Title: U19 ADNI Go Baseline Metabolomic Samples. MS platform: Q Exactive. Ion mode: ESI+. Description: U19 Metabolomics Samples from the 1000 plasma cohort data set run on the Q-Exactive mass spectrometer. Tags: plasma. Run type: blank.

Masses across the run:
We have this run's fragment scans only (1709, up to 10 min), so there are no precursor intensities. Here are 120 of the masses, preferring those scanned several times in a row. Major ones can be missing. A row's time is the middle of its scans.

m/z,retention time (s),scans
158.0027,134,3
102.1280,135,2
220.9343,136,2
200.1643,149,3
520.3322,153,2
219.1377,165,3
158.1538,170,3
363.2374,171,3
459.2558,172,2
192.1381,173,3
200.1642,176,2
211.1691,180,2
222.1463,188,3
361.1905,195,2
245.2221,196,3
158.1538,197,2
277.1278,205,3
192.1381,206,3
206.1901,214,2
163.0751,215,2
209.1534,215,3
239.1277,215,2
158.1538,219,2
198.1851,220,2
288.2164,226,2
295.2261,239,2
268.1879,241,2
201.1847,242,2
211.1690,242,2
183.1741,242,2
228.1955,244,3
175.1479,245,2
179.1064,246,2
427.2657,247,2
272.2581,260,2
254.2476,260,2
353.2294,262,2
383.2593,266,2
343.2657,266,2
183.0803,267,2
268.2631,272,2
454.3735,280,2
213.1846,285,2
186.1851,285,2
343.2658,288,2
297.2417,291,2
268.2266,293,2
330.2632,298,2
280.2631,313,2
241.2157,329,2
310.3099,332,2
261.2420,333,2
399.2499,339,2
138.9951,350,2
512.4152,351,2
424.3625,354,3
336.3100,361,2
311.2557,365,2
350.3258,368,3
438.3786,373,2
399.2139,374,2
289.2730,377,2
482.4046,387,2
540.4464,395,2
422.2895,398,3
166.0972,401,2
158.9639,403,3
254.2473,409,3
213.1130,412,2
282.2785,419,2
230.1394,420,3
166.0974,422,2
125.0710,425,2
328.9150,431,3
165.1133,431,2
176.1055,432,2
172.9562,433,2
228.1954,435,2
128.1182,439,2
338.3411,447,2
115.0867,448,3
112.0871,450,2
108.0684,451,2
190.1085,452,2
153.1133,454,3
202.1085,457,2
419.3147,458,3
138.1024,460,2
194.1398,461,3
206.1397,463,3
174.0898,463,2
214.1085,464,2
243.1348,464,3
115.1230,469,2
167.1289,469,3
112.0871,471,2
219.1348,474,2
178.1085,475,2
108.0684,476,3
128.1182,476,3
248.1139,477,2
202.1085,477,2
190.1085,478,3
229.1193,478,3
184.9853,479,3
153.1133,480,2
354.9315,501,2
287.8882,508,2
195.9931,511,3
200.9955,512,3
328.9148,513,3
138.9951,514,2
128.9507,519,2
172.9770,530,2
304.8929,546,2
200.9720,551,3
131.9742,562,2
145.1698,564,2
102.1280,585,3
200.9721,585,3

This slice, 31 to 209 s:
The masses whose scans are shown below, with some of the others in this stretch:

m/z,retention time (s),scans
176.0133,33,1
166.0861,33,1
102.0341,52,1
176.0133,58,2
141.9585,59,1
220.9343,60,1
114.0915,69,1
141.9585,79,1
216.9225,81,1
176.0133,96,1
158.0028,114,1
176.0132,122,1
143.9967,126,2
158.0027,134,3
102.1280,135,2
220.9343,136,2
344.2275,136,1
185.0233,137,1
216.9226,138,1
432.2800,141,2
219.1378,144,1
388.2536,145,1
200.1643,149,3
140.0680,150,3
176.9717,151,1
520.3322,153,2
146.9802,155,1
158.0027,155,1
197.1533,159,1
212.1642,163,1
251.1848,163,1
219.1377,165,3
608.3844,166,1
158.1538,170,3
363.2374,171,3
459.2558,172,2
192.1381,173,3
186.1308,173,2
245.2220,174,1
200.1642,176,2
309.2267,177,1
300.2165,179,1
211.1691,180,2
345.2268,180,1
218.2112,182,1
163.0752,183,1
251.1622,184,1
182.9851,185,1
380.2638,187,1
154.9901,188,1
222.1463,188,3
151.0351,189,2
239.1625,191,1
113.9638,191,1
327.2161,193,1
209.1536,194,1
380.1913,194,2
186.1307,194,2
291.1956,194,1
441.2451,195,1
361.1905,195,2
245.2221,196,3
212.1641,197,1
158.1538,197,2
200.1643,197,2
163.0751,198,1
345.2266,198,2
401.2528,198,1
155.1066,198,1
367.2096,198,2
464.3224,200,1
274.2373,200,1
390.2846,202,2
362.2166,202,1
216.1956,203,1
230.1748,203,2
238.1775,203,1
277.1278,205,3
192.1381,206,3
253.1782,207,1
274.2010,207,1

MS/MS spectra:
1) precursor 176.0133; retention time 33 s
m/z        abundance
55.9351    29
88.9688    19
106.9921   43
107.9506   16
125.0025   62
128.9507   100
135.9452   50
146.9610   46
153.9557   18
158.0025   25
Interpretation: Reads as inorganic or metal-containing ion. A better scan would help confirm this. (p = 0.77)

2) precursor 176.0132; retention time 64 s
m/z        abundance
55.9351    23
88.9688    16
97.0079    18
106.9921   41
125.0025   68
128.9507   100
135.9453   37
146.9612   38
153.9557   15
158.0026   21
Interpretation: Neutral losses: H2O to 158.0026. No confident formula. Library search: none.

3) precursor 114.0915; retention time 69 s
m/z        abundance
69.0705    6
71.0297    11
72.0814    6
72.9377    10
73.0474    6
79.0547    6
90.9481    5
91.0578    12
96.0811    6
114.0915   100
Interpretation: Ion C6H12NO+, likely [M+H]+ of C6H11NO; structure open.

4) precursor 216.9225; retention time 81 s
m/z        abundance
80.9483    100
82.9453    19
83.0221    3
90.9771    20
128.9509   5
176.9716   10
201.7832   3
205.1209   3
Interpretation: Likely salt cluster ion: C2O2ClF3Na3+. (p = 0.97)

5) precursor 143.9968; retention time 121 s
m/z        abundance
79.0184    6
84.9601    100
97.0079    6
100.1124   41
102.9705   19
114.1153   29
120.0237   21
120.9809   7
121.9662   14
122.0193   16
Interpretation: Fragments with one fitting formula: 79.0184 C5H3O+. No confident formula. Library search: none.

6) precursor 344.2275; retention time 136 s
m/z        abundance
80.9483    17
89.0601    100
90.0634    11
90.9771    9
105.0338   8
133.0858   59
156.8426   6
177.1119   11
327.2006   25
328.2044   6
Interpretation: Tentatively heptaethylene glycol, OCCOCCOCCOCCOCCOCCOCCO (C14H30O8, [M+NH4]+). This ion alone may not settle the call. (p = 0.56).
Annotated peaks: 177.1119 C8H17O4+; 133.0858 C6H13O3+; 105.0338 C7H5O+; 89.0601 C4H9O2+

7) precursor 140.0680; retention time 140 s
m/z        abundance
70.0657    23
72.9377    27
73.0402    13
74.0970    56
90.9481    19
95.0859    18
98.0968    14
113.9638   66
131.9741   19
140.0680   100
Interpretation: Fragments with one fitting formula: 73.0402 C2H5N2O+, 70.0657 C4H8N+. No confident formula. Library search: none.

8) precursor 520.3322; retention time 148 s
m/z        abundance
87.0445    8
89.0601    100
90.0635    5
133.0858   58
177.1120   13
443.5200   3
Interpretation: Putatively undecaethylene glycol (C22H46O12, [M+NH4]+): OCCOCCOCCOCCOCCOCCOCCOCCOCCOCCOCCO.
Annotated peaks: 177.1120 C8H17O4+ (piece *CCOCCOCCOCCO); 133.0858 C6H13O3+ (piece *CCOCCOCCO); 89.0601 C4H9O2+ (piece *CCOCCO); 87.0445 C4H7O2+

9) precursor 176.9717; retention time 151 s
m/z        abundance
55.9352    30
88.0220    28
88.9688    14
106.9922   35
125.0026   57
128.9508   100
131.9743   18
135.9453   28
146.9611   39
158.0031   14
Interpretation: Reads as inorganic or metal-containing ion. (p = 0.80)

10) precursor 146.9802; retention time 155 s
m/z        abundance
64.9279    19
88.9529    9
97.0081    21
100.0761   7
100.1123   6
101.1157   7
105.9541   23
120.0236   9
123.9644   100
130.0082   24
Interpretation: Reads as inorganic or metal-containing ion. (p = 0.80)

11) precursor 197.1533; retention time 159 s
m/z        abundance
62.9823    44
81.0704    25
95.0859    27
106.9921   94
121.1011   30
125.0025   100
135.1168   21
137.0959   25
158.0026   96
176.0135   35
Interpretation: Ion formula C12H21O2+; adduct and structure open. Much of the strong signal is not assigned to this ion.

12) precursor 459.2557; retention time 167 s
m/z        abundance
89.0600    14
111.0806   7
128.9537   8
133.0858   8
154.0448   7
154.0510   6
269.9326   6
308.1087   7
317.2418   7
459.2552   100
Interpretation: Ion formula C21H40NaO9+; adduct and structure open. This ion alone may not settle the call.

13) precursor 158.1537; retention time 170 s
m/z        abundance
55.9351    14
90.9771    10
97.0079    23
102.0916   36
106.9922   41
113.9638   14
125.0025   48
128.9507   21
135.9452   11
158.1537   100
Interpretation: Ion formula C9H20NO+; adduct and structure open. Much of the strong signal is not assigned to this ion.

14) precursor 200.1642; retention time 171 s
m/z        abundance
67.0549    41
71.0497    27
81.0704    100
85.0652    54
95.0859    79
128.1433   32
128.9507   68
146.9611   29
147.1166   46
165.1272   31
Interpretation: Ion formula C11H22NO2+; adduct and structure open. (p = 0.96).
Annotated peaks: 165.1272 C11H17O+ (loss of H2O + NH3); 147.1166 C11H15+ (loss of 2 H2O + NH3); 95.0859 C7H11+ (loss of C4H11NO2); 85.0652 C5H9O+ (loss of C6H13NO); 81.0704 C6H9+ (loss of C5H13NO2); 71.0497 C4H7O+ (loss of C7H15NO); 67.0549 C5H7+ (loss of C6H15NO2)

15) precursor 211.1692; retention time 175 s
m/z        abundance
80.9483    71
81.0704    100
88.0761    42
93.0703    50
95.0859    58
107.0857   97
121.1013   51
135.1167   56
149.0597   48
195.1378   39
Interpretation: Ion C13H23O2+, likely [M+H]+ of C13H22O2; structure open. (p = 1.00).
Annotated peaks: 195.1378 C12H19O2+ (loss of CH4); 135.1167 C10H15+ (loss of C3H8O2); 121.1013 C9H13+ (loss of C4H10O2); 107.0857 C8H11+ (loss of C5H12O2); 95.0859 C7H11+ (loss of C6H12O2); 93.0703 C7H9+ (loss of C6H14O2); 81.0704 C6H9+ (loss of C7H14O2)
Structure candidates for C13H22O2 [M+H]+, most likely first: Neryl propionate, CCC(=O)OCC=C(C)CCC=C(C)C, p=0.16; prop-2-enyl dec-9-enoate, C=CCCCCCCCC(=O)OCC=C, p=0.09; [(2E)-undeca-2,10-dienyl] acetate, C=CCCCCCCC=CCOC(C)=O, p=0.04; other, p=0.71

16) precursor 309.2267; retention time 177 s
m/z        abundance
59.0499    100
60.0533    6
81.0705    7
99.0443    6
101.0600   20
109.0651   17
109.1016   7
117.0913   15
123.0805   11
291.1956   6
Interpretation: Tentatively PPG (5), CC(O)COC(C)COC(C)COC(C)COC(C)CO or a related isomer (C15H32O6, [M+H]+). (p = 0.64). Likely class: Organooxygen compounds.
Annotated peaks: 123.0805 C8H11O+; 117.0913 C6H13O2+ (loss of C9H20O4); 109.1016 C8H13+; 109.0651 C7H9O+; 101.0600 C5H9O2+; 99.0443 C5H7O2+; 81.0705 C6H9+; 59.0499 C3H7O+
Structure candidates for C15H32O6 [M+H]+, most likely first: PPG (5), CC(O)COC(C)COC(C)COC(C)COC(C)CO, p=0.46; CC(O)COCC(C)OC(C)COCC(C)OC(C)CO, p=0.04; CC(O)CC(C)(C)OOC(C)(C)OOC(C)(C)CC(C)O, p=0.04; 1,2,3-Tris((1-ethoxy)ethoxy)propane, CCOC(C)OCC(COC(C)OCC)OC(C)OCC, p=0.04; 2-[2,3-bis(1-hydroxypropan-2-yloxy)hexoxy]propan-1-ol, CCCC(OC(C)CO)C(COC(C)CO)OC(C)CO, p=0.04; other, p=0.38

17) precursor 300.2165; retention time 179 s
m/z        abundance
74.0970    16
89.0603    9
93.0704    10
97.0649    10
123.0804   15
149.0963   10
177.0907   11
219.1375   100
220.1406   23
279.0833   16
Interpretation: Tentative composition C16H30NO4+. (p = 0.82).
Annotated peaks: 219.1375 C14H19O2+; 149.0963 C10H13O+; 123.0804 C8H11O+ (loss of C8H19NO3); 97.0649 C6H9O+; 93.0704 C7H9+; 74.0970 C4H12N+

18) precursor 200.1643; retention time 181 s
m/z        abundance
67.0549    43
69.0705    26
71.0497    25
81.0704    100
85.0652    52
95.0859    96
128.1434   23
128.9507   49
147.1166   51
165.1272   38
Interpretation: Ion formula C11H22NO2+; adduct and structure open. (p = 0.96).
Annotated peaks: 165.1272 C11H17O+ (loss of H2O + NH3); 147.1166 C11H15+ (loss of 2 H2O + NH3); 95.0859 C7H11+ (loss of C4H11NO2); 85.0652 C5H9O+ (loss of C6H13NO); 81.0704 C6H9+ (loss of C5H13NO2); 71.0497 C4H7O+ (loss of C7H15NO); 69.0705 C5H9+ (loss of C6H13NO2); 67.0549 C5H7+ (loss of C6H15NO2)

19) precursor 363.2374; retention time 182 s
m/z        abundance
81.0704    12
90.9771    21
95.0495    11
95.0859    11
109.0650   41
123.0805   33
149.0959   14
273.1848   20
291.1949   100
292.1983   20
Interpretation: Ion C18H35O7+, likely [M+H]+ of C18H34O7; structure open. (p = 0.80).
Annotated peaks: 291.1949 C18H27O3+; 273.1848 C18H25O2+; 149.0959 C10H13O+; 123.0805 C8H11O+; 109.0650 C7H9O+; 95.0859 C7H11+; 95.0495 C6H7O+; 81.0704 C6H9+

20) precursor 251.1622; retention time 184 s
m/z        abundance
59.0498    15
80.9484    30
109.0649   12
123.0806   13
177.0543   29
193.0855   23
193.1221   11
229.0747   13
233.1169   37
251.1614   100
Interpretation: No confident formula. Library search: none.

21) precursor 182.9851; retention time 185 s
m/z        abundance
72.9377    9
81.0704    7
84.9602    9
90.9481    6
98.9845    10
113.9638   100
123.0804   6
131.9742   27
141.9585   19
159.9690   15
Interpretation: Reads as inorganic or metal-containing ion. (p = 0.80)

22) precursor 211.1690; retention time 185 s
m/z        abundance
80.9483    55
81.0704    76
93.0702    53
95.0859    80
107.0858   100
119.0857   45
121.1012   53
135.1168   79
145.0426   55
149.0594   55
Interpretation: Ion C13H23O2+, likely [M+H]+ of C13H22O2; structure open. (p = 0.77).
Annotated peaks: 135.1168 C10H15+ (loss of C3H8O2); 121.1012 C9H13+ (loss of C4H10O2); 107.0858 C8H11+ (loss of C5H12O2); 95.0859 C7H11+ (loss of C6H12O2); 93.0702 C7H9+ (loss of C6H14O2); 81.0704 C6H9+ (loss of C7H14O2)

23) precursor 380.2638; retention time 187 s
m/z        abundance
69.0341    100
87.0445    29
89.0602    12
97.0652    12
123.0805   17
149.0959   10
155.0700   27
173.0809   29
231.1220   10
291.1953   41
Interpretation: Tentative composition C18H38NO7+. (p = 0.58).
Annotated peaks: 291.1953 C18H27O3+; 173.0809 C8H13O4+; 155.0700 C8H11O3+; 149.0959 C10H13O+; 123.0805 C8H11O+; 97.0652 C6H9O+; 89.0602 C4H9O2+; 87.0445 C4H7O2+; 69.0341 C4H5O+

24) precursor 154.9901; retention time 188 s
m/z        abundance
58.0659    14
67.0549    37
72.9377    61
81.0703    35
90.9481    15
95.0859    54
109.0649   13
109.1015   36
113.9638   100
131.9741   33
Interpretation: Likely iron adduct ion: FeC4H7N2O+. (p = 0.95)

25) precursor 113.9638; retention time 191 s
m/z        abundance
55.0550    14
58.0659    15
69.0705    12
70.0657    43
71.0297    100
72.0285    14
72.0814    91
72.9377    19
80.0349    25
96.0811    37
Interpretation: No confident formula. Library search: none.

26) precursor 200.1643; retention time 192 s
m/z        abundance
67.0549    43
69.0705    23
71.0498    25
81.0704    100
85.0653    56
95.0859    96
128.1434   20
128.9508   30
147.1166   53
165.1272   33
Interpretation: Ion formula C11H22NO2+; adduct and structure open. (p = 0.96).
Annotated peaks: 165.1272 C11H17O+ (loss of H2O + NH3); 147.1166 C11H15+ (loss of 2 H2O + NH3); 95.0859 C7H11+ (loss of C4H11NO2); 85.0653 C5H9O+ (loss of C6H13NO); 81.0704 C6H9+ (loss of C5H13NO2); 71.0498 C4H7O+ (loss of C7H15NO); 69.0705 C5H9+ (loss of C6H13NO2); 67.0549 C5H7+ (loss of C6H15NO2)

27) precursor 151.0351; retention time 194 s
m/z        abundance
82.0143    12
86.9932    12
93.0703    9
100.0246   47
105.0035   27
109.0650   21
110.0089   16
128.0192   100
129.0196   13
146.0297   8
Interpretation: Likely magnesium adduct ion: MgC5H7N2O2+. (p = 0.79)

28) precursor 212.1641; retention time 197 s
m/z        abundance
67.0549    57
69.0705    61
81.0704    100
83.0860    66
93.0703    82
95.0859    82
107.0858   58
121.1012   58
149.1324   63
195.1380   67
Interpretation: Ion formula C12H22NO2+; adduct and structure open. (p = 0.99).
Annotated peaks: 195.1380 C12H19O2+ (loss of NH3); 149.1324 C11H17+ (loss of CH5NO2); 121.1012 C9H13+ (loss of C3H9NO2); 107.0858 C8H11+ (loss of C4H11NO2); 95.0859 C7H11+ (loss of C5H11NO2); 93.0703 C7H9+ (loss of C5H13NO2); 83.0860 C6H11+ (loss of C6H11NO2); 81.0704 C6H9+ (loss of C6H13NO2); 69.0705 C5H9+ (loss of C7H13NO2); 67.0549 C5H7+ (loss of C7H15NO2)

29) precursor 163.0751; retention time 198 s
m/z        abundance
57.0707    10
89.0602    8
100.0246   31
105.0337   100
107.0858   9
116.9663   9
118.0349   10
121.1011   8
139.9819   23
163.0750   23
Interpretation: Ion formula C10H11O2+; adduct and structure open. (p = 0.98).
Annotated peaks: 163.0750 C10H11O2+ (precursor); 107.0858 C8H11+ (loss of C2O2); 105.0337 C7H5O+ (loss of C3H6O)

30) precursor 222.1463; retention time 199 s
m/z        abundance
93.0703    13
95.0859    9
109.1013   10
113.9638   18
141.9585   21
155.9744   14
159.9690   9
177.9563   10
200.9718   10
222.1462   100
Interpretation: Ion formula C11H21NNaO2+; adduct and structure open. This ion alone may not settle the call.

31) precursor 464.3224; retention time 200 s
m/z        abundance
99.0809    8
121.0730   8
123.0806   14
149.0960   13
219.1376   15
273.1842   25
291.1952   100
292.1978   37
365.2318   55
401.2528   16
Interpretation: Fragments with one fitting formula: 149.0960 C10H13O+, 123.0806 C8H11O+, 99.0809 C6H11O+. No confident formula. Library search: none.

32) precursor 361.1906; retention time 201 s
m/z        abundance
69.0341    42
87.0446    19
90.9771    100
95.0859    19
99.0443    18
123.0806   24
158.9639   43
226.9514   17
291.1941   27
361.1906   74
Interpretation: Fragments with one fitting formula: 123.0806 C8H11O+, 99.0443 C5H7O2+, 95.0859 C7H11+, 87.0446 C4H7O2+. No confident formula. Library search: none.

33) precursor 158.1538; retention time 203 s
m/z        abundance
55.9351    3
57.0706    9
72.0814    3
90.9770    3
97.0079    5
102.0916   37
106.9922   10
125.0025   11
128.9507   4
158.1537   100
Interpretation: Ion formula C9H20NO+; adduct and structure open. (p = 1.00).
Annotated peaks: 158.1537 C9H20NO+ (precursor); 102.0916 C5H12NO+ (loss of C4H8); 72.0814 C4H10N+ (loss of C5H10O); 57.0706 C4H9+ (loss of C5H11NO)

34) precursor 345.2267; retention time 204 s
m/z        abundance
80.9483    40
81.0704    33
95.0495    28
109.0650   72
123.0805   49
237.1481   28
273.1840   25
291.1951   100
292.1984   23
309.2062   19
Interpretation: Ion C18H33O6+, likely [M+H]+ of C18H32O6; structure open. (p = 0.94).
Annotated peaks: 309.2062 C18H29O4+ (loss of 2 H2O); 291.1951 C18H27O3+ (loss of 3 H2O); 123.0805 C8H11O+; 109.0650 C7H9O+; 95.0495 C6H7O+; 81.0704 C6H9+
Structure candidates for C18H32O6 [M+H]+, most likely first: delta14-9-PhytoF, CCC(O)C=CC(O)C1CC(O)C(CCCCCCCC(=O)O)O1, p=0.08; FA 18:2+4O, CCC(O)C1CC(O)C(C=CC(O)CCCCCCCC(=O)O)O1, p=0.05; delta14-10-PhytoF, CCC(O)C=CC1OC(C(O)CCCCCCCC(=O)O)CC1O, p=0.04; other, p=0.83

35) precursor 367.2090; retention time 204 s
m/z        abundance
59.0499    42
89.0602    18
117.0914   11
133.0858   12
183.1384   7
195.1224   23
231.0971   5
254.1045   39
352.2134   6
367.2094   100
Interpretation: Elutes with scan 34, and together they fit one molecule, C18H32O6, as [M+H]+ there and [M+Na]+ here. So this ion is probably C18H32NaO6+.
Annotated peaks: 367.2094 C18H32NaO6+ (precursor); 195.1224 C8H19O5+ (loss of C10H13NaO); 183.1384 C11H19O2+ (loss of C7H13NaO4); 133.0858 C6H13O3+; 117.0914 C6H13O2+; 89.0602 C4H9O2+; 59.0499 C3H7O+

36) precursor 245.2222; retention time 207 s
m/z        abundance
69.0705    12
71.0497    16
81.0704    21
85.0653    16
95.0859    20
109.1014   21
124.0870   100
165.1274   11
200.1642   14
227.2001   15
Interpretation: Tentative composition C13H29N2O2+. This ion alone may not settle the call. (p = 0.72).
Annotated peaks: 200.1642 C11H22NO2+ (loss of C2H7N); 109.1014 C8H13+; 95.0859 C7H11+; 85.0653 C5H9O+ (loss of C8H20N2O); 81.0704 C6H9+; 71.0497 C4H7O+ (loss of C9H22N2O); 69.0705 C5H9+ (loss of C8H20N2O2)

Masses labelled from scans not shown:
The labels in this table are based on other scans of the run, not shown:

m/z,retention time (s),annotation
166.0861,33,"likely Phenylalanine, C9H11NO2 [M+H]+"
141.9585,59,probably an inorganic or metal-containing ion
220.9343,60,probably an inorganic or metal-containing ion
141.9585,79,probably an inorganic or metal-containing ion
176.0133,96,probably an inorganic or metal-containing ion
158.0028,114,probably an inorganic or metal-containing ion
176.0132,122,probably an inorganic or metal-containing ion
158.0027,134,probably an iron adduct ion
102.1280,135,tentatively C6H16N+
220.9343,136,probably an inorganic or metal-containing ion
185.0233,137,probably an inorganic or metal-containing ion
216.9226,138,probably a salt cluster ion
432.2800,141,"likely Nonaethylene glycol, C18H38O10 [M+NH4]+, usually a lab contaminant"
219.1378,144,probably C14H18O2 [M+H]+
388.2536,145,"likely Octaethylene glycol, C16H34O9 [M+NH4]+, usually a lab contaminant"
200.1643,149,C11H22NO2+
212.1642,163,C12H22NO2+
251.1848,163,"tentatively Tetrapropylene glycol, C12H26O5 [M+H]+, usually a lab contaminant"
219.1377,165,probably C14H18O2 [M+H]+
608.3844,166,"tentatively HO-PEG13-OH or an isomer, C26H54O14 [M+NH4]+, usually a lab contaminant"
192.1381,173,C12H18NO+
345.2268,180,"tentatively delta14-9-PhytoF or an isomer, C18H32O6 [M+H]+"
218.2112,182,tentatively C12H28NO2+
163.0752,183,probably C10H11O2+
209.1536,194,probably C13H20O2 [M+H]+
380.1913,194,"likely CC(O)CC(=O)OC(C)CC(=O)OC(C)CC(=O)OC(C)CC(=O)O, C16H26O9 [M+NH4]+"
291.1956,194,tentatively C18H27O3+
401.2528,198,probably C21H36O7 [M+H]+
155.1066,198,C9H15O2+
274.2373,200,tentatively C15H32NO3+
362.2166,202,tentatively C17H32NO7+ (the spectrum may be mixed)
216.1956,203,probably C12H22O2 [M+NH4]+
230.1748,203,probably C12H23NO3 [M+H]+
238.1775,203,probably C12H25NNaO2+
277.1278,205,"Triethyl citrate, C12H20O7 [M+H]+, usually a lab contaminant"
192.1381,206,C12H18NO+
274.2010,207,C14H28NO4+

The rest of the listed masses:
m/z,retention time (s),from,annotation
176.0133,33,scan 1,probably an inorganic or metal-containing ion
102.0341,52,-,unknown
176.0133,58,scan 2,unknown
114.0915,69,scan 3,probably C6H11NO [M+H]+
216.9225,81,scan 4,probably a salt cluster ion
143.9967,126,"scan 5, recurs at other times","unknown (perhaps background, or a peak's tail)"
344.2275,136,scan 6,"tentatively heptaethylene glycol, C14H30O8 [M+NH4]+, usually a lab contaminant"
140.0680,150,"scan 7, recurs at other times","unknown (perhaps background, or a peak's tail)"
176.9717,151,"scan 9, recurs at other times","probably an inorganic or metal-containing ion (perhaps background, or a peak's tail)"
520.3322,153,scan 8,"putatively undecaethylene glycol, C22H46O12 [M+NH4]+, usually a lab contaminant"
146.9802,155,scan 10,probably an inorganic or metal-containing ion
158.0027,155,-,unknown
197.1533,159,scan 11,probably C12H21O2+ (the spectrum may be mixed)
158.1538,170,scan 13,probably C9H20NO+ (the spectrum may be mixed)
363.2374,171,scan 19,probably C18H34O7 [M+H]+
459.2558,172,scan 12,probably C21H40NaO9+
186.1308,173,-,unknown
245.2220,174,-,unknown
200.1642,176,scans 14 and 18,C11H22NO2+
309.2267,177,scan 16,"tentatively PPG (5) or an isomer, C15H32O6 [M+H]+, usually a lab contaminant"
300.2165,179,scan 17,tentatively C16H30NO4+
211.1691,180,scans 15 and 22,probably C13H22O2 [M+H]+
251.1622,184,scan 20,unknown
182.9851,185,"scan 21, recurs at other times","probably an inorganic or metal-containing ion (perhaps background, or a peak's tail)"
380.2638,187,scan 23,tentatively C18H38NO7+
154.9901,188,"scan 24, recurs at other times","probably an iron adduct ion (perhaps background, or a peak's tail)"
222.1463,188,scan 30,probably C11H21NNaO2+
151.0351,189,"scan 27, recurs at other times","probably a magnesium adduct ion (perhaps background, or a peak's tail)"
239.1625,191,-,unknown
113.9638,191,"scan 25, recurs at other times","unknown (perhaps background, or a peak's tail)"
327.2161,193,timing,probably [M+H-H2O]+ of the molecule that gives 345.2266 (C18H32O6)
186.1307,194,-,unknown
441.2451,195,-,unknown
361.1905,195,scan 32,unknown
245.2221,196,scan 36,tentatively C13H29N2O2+
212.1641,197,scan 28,C12H22NO2+
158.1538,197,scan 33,C9H20NO+
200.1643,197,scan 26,C11H22NO2+
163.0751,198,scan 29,C10H11O2+
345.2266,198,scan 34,probably C18H32O6 [M+H]+
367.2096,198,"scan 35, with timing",probably [M+Na]+ of the molecule that gives 345.2266 (C18H32O6)
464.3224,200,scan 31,unknown
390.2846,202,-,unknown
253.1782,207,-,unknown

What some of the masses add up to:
- At 198 s, 3 masses probably come from one molecule, C18H32O6: 345.2266 [M+H]+, 367.2096 [M+Na]+ and 327.2161 [M+H-H2O]+.